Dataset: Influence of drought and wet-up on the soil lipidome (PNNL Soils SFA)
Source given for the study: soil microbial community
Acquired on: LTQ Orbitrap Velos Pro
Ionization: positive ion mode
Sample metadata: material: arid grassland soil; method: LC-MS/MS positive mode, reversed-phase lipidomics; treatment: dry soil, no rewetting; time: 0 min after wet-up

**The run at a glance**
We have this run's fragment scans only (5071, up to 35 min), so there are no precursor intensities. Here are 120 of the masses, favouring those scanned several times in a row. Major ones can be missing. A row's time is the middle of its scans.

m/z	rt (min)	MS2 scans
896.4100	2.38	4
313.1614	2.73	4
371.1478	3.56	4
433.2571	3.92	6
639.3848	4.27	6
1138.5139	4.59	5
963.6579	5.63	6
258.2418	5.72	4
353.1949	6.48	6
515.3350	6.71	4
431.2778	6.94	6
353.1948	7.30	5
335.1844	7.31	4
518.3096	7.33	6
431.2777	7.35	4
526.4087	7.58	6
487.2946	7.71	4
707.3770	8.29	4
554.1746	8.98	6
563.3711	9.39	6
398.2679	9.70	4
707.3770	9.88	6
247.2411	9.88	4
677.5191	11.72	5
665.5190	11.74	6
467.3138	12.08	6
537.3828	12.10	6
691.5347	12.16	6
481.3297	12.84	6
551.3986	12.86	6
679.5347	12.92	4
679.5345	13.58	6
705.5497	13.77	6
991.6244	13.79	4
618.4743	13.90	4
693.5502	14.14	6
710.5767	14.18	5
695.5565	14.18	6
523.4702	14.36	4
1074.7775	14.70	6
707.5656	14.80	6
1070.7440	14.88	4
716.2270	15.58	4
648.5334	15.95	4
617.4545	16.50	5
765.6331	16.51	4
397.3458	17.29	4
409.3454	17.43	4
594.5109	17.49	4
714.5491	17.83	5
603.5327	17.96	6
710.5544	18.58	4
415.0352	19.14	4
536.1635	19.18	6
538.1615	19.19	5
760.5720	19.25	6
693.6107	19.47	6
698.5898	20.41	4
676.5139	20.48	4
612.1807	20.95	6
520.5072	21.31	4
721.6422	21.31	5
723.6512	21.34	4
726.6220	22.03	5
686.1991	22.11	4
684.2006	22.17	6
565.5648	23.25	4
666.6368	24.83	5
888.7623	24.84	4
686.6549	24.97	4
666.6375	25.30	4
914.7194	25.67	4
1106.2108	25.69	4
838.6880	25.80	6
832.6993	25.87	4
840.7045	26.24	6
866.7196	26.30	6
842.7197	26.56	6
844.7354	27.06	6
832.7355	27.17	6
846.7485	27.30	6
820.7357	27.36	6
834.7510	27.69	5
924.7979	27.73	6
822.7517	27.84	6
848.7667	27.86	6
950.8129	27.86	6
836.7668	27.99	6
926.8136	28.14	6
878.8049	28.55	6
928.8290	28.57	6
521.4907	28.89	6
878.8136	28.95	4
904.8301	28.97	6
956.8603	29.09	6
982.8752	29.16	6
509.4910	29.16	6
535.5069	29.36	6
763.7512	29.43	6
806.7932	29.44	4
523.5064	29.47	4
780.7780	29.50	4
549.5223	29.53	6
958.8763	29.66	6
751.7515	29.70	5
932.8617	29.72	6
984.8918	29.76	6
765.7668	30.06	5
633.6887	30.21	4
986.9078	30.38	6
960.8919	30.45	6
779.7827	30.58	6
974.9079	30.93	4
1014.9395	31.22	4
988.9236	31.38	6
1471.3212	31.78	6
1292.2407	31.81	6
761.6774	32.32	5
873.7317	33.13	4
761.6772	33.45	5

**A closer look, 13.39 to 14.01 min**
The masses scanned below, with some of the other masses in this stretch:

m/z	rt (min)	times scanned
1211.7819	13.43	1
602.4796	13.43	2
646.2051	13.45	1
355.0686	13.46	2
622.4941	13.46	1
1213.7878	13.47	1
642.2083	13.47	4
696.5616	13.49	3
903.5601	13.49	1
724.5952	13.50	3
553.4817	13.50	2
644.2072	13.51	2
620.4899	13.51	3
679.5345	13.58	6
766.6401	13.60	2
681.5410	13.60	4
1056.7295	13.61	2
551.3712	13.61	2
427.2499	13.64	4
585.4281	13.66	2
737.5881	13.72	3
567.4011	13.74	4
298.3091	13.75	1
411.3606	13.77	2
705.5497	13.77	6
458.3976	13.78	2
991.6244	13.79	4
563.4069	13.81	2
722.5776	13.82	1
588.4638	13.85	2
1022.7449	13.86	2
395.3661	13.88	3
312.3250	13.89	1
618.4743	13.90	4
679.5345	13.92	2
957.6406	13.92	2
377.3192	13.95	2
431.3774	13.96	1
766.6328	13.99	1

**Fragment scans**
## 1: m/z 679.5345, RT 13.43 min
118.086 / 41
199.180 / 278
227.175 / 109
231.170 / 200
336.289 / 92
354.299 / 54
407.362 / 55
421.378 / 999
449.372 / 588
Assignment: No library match. Tentative formulas, best first: C36H76N2O7P+, score 0.14.

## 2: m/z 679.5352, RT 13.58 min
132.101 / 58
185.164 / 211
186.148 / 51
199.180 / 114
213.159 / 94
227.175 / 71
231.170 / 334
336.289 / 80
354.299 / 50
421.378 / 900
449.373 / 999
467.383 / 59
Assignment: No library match. Tentative formulas, best first: C36H76N2O7P+, score 0.51. The first would be C36H75N2O7P as [M+H]+. If C36H76N2O7P+: assigned product ions: 467.383 C25H56O5P+, 449.373 C25H54O4P+, 421.378 C24H54O3P+, 354.299 C21H40NO3+, 336.289 C21H38NO2+, 231.170 C11H23N2O3+, 227.175 C12H23N2O2+, 213.159 C11H21N2O2+, 199.180 C11H23N2O+, 186.148 C10H20NO2+, 185.164 C10H21N2O+, 132.101 C6H14NO2+.

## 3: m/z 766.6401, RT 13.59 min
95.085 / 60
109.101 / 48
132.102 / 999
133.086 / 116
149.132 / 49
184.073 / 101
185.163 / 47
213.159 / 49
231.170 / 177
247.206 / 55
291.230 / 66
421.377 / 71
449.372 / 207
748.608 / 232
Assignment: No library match. No confident formula. Fragments with one fitting formula: 133.086 C6H13O3+, 132.102 C6H14NO2+, 95.085 C7H11+.

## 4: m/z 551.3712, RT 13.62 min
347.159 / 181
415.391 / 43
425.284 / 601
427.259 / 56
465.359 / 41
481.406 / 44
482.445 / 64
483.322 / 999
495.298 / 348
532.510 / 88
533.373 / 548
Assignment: Best ion formula, uncertain: C35H51O5+. This scan alone may not settle the call. Much of the strong signal is not assigned to this ion.

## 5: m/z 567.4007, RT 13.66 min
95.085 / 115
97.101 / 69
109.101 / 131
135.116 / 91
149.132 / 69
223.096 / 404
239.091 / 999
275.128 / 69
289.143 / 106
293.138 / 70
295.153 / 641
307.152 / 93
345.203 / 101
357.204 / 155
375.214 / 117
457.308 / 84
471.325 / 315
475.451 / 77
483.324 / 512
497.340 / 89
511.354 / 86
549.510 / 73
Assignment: Tentatively Furoadhyperforin B, CCC(C)C(=O)C12C(=O)C3=C(OC(C(C)(C)O)C3)C(CC=C(C)C)(CC(CC=C(C)C)C1(C)CCC=C(C)C)C2=O or a related isomer (C36H54O5, [M+H]+). Class: Prenol lipids.
Annotated peaks:
95.085 = C7H11+
97.101 = C7H13+
109.101 = C8H13+
135.116 = C10H15+
149.132 = C11H17+
223.096 = C12H15O4+
239.091 = C12H15O5+
275.128 = C16H19O4+
289.143 = C17H21O4+
293.138 = C16H21O5+
295.153 = C16H23O5+
307.152 = C17H23O5+
345.203 = C21H29O4+
357.204 = C22H29O4+
375.214 = C22H31O5+ loss of C14H24
471.325 = C33H43O2+
483.324 = C34H43O2+
497.340 = C35H45O2+

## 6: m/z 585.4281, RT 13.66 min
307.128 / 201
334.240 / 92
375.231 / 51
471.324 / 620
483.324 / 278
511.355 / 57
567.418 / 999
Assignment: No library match. Tentative formulas, best first: C32H61N2O5S+, score 0.17. Precursor loses H2O to 567.418.

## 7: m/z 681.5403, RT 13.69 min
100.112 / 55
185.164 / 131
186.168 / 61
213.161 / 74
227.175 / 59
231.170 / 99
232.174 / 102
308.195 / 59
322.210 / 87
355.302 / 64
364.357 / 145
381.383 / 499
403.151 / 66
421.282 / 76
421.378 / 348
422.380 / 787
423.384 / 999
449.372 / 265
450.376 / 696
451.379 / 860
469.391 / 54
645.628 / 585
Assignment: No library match. No confident formula. Fragments with one fitting formula: 100.112 C6H14N+.

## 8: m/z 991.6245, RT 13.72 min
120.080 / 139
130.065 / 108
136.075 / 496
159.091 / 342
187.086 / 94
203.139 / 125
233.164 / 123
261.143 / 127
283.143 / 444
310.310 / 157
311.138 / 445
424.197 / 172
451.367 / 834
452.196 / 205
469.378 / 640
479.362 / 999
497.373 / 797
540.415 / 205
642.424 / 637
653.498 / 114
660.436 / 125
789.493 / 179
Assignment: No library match. No confident formula. Fragments with one fitting formula: 159.091 C10H11N2+, 136.075 C8H10NO+, 130.065 C9H8N+, 120.080 C8H10N+. Commonly read as 159.091 (tryptophan immonium), 136.075 (tyrosine immonium), though other structures fit.

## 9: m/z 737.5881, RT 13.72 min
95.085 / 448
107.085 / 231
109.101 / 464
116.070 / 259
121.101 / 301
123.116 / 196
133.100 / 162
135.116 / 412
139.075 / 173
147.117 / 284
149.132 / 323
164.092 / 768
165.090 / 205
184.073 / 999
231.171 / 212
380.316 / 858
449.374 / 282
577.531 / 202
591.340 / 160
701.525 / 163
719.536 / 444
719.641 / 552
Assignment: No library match. No confident formula. Fragments with one fitting formula: 149.132 C11H17+, 147.117 C11H15+, 135.116 C10H15+, 133.100 C10H13+, 123.116 C9H15+, 121.101 C9H13+, 116.070 C5H10NO2+, 109.101 C8H13+, 107.085 C8H11+, 95.085 C7H11+.

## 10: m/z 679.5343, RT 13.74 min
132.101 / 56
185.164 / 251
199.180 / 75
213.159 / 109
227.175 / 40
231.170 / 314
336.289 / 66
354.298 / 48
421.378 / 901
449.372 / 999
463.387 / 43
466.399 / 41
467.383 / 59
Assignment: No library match. Tentative formulas, best first: C36H76N2O7P+, score 0.08.

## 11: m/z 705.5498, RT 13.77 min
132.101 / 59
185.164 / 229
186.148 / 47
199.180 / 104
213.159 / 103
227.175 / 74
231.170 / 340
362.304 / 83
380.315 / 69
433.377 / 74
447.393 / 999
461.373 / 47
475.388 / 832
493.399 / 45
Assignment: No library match. Tentative formulas, best first: C38H78N2O7P+, score 0.20; C40H73N4O6+, score 0.14. Fragments with one fitting formula: 132.101 C6H14NO2+.

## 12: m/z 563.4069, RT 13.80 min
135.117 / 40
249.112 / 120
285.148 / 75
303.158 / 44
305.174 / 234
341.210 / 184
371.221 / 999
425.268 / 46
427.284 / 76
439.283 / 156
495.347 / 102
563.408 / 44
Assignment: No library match. Tentative formulas, best first: C37H55O4+, score 0.78. If C37H55O4+: assigned product ions: 495.347 C32H47O4+, 439.283 C28H39O4+, 427.284 C27H39O4+, 425.268 C27H37O4+, 371.221 C23H31O4+, 341.210 C22H29O3+, 305.174 C18H25O4+, 303.158 C18H23O4+, 285.148 C18H21O3+, 249.112 C14H17O4+, 135.117 C10H15+.

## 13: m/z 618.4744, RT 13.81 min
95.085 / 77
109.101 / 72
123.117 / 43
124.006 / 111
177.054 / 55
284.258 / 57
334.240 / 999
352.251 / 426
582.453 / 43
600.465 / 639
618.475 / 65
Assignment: Tentatively CCCCCCCCCCCC=CCCCCCCC(O)C(=O)NC(CS(=O)(=O)O)C(O)CCCCCCCCCC or a related isomer (C34H67NO6S, [M+H]+). Class: Fatty Acyls.
Annotated peaks:
95.085 = C7H11+
109.101 = C8H13+
123.117 = C9H15+
124.006 = C2H6NO3S+
177.054 = C10H9O3+
284.258 = C17H34NO2+
334.240 = C17H36NO3S+
352.251 = C17H38NO4S+
582.453 = C34H64NO4S+ loss of 2 H2O
600.465 = C34H66NO5S+ loss of H2O
618.475 = C34H68NO6S+ (precursor)

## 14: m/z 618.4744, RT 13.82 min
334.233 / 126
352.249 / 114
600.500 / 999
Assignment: Composition C34H68NO6S+; not identified further. This scan alone may not settle the call. Much of the strong signal is not assigned to this ion.

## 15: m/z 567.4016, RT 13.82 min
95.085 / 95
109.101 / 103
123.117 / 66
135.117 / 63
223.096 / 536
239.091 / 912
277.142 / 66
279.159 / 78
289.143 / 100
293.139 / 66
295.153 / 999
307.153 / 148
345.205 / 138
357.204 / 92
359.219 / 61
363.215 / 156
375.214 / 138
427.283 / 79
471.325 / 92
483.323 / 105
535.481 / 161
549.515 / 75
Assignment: Tentatively Furoadhyperforin B, CCC(C)C(=O)C12C(=O)C3=C(OC(C(C)(C)O)C3)C(CC=C(C)C)(CC(CC=C(C)C)C1(C)CCC=C(C)C)C2=O or a related isomer (C36H54O5, [M+H]+). Class: Prenol lipids.
Annotated peaks:
95.085 = C7H11+
109.101 = C8H13+
123.117 = C9H15+
135.117 = C10H15+
223.096 = C12H15O4+
239.091 = C12H15O5+
277.142 = C16H21O4+
279.159 = C16H23O4+
289.143 = C17H21O4+
293.139 = C16H21O5+
295.153 = C16H23O5+
307.153 = C17H23O5+
345.205 = C21H29O4+
357.204 = C22H29O4+
359.219 = C22H31O4+
363.215 = C21H31O5+
375.214 = C22H31O5+ loss of C14H24
427.283 = C27H39O4+ loss of C9H16O
471.325 = C33H43O2+
483.323 = C34H43O2+

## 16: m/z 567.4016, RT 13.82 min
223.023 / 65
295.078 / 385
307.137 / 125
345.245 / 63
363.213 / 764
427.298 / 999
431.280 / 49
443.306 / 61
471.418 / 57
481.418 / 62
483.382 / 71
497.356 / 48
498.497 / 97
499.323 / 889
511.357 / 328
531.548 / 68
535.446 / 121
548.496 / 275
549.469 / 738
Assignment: Composition C36H55O5+; not identified further. This scan alone may not settle the call. Much of the strong signal is not assigned to this ion.

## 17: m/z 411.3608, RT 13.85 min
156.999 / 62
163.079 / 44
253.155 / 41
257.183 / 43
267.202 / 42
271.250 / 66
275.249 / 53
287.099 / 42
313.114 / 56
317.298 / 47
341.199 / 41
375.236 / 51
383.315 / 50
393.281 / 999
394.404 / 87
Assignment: Best ion formula, uncertain: C29H47O+. This scan alone may not settle the call. Much of the strong signal is not assigned to this ion.

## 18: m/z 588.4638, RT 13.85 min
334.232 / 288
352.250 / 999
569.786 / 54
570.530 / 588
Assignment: Tentatively CCCCCCC=CCCCCCCCC(=O)NC(CS(=O)(=O)O)C(O)CCCCCCCCCCCCCC or a related isomer (C33H65NO5S, [M+H]+). Class: Fatty Acyls. This scan alone may not settle the call.
Annotated peaks:
352.250 = C17H38NO4S+

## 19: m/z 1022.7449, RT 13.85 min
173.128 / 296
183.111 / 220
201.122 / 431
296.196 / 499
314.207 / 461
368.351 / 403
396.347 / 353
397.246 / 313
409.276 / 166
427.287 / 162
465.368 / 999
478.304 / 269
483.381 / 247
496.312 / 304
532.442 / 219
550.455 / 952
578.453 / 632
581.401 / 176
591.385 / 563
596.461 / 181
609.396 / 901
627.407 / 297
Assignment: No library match. No confident formula. Fragments with one fitting formula: 173.128 C8H17N2O2+.

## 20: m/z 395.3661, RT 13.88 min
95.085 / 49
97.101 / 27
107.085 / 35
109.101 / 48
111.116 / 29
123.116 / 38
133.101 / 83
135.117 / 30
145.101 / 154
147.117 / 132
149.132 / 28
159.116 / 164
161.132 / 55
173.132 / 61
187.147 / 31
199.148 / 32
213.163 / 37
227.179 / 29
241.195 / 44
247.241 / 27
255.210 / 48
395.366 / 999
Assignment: Best ion formula, uncertain: C29H47+. Class: Steroids and steroid derivatives.
Candidates, with the chance of each:
Ikshusterol, CCC(CCC(C)C1CCC2C3C(O)C=C4CC(O)CCC4(C)C3CCC12C)C(C)C as [M+H-2H2O]+ (0.19)
Stigmast-4-ene-3,6-diol, CCC(CCC(C)C1CCC2C3CC(O)C4=CC(O)CCC4(C)C3CCC12C)C(C)C as [M+H-2H2O]+ (0.04)
CCC(CCC(C)C1CCC2C3C=CC4=CC=CCC4(C)C3CCC12C)C(C)C as [M+H]+ (0.04)
none of these (0.73)
Annotated peaks:
95.085 = C7H11+
97.101 = C7H13+
107.085 = C8H11+
109.101 = C8H13+
111.116 = C8H15+
123.116 = C9H15+
133.101 = C10H13+
135.117 = C10H15+
145.101 = C11H13+
147.117 = C11H15+
149.132 = C11H17+
159.116 = C12H15+
161.132 = C12H17+
173.132 = C13H17+
187.147 = C14H19+
199.148 = C15H19+ loss of C14H28
213.163 = C16H21+ loss of C13H26
227.179 = C17H23+ loss of C12H24
241.195 = C18H25+ loss of C11H22
247.241 = C18H31+ loss of C11H16
255.210 = C19H27+ loss of C10H20
395.366 = C29H47+ (precursor)

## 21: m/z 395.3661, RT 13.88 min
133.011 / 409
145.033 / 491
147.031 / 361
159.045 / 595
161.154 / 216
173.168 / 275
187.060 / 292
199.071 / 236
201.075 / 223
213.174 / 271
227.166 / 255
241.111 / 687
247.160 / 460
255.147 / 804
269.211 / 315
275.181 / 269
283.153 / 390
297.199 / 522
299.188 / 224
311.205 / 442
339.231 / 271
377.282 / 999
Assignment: Best ion formula, uncertain: C29H47+. This scan alone may not settle the call. Much of the strong signal is not assigned to this ion.

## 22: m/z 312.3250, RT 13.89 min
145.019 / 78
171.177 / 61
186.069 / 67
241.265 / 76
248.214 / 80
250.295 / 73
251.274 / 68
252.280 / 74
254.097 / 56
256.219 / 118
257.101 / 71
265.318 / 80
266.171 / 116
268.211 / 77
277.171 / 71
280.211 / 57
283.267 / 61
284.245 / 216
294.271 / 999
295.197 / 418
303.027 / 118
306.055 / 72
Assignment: Best ion formula, uncertain: C20H42NO+.

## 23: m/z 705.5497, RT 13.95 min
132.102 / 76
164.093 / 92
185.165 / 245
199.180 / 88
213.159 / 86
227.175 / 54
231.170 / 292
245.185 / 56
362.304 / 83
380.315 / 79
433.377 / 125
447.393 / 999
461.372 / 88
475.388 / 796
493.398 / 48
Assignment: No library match. Tentative formulas, best first: C38H78N2O7P+, score 0.18. Fragments with one fitting formula: 132.102 C6H14NO2+.

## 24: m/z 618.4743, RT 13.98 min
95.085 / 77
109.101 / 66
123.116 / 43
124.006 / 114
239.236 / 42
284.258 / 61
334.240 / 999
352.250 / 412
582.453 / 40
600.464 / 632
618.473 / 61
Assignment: Tentatively CCCCCCCCCCCC=CCCCCCCC(O)C(=O)NC(CS(=O)(=O)O)C(O)CCCCCCCCCC or a related isomer (C34H67NO6S, [M+H]+).
Annotated peaks:
95.085 = C7H11+
109.101 = C8H13+
123.116 = C9H15+
124.006 = C2H6NO3S+
239.236 = C16H31O+
284.258 = C17H34NO2+
334.240 = C17H36NO3S+
352.250 = C17H38NO4S+
582.453 = C34H64NO4S+ loss of 2 H2O
600.464 = C34H66NO5S+ loss of H2O
618.473 = C34H68NO6S+ (precursor)

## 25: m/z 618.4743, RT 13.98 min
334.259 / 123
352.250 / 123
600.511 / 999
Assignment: Composition C34H68NO6S+; not identified further. This scan alone may not settle the call. Much of the strong signal is not assigned to this ion.

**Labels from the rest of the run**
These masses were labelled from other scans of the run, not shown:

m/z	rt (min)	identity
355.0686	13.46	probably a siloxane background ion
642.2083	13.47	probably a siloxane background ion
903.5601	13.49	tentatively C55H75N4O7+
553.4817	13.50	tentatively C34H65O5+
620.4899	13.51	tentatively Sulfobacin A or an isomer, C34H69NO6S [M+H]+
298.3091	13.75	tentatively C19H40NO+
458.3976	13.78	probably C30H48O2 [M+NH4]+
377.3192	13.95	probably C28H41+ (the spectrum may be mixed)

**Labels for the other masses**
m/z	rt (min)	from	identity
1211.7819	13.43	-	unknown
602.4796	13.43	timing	probably [M+H-H2O]+ of the molecule that gives 620.4899 (tentatively Sulfobacin A or an isomer)
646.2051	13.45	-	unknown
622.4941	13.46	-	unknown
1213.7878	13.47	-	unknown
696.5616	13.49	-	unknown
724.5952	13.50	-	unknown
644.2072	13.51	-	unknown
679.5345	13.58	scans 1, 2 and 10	unknown
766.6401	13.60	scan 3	unknown
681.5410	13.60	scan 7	unknown
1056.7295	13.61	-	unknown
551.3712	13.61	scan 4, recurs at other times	tentatively C35H51O5+ (the spectrum may be mixed) (perhaps background, or a peak's tail)
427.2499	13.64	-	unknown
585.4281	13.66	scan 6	unknown
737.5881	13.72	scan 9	unknown
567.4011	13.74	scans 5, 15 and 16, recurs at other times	tentatively Furoadhyperforin B or an isomer, C36H54O5 [M+H]+ (perhaps background, or a peak's tail)
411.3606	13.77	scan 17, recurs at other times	tentatively C29H47O+ (the spectrum may be mixed) (perhaps background, or a peak's tail)
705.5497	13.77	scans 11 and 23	unknown
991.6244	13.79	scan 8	unknown
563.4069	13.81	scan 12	unknown
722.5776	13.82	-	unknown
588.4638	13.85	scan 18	tentatively CCCCCCC=CCCCCCCCC(=O)NC(CS(=O)(=O)O)C(O)CCCCCCCCCCCCCC or an isomer, C33H65NO5S [M+H]+
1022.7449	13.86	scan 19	unknown
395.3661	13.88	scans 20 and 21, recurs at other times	tentatively C29H47+ (perhaps background, or a peak's tail)
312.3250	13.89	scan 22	tentatively C20H42NO+
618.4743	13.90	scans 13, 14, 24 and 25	tentatively CCCCCCCCCCCC=CCCCCCCC(O)C(=O)NC(CS(=O)(=O)O)C(O)CCCCCCCCCC or an isomer, C34H67NO6S [M+H]+
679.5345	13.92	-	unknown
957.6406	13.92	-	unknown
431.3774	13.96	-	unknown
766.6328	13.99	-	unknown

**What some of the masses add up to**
- At 13.51 min, 2 masses probably come from one molecule, tentatively Sulfobacin A or an isomer (C34H69NO6S): 620.4899 [M+H]+ and 602.4796 [M+H-H2O]+.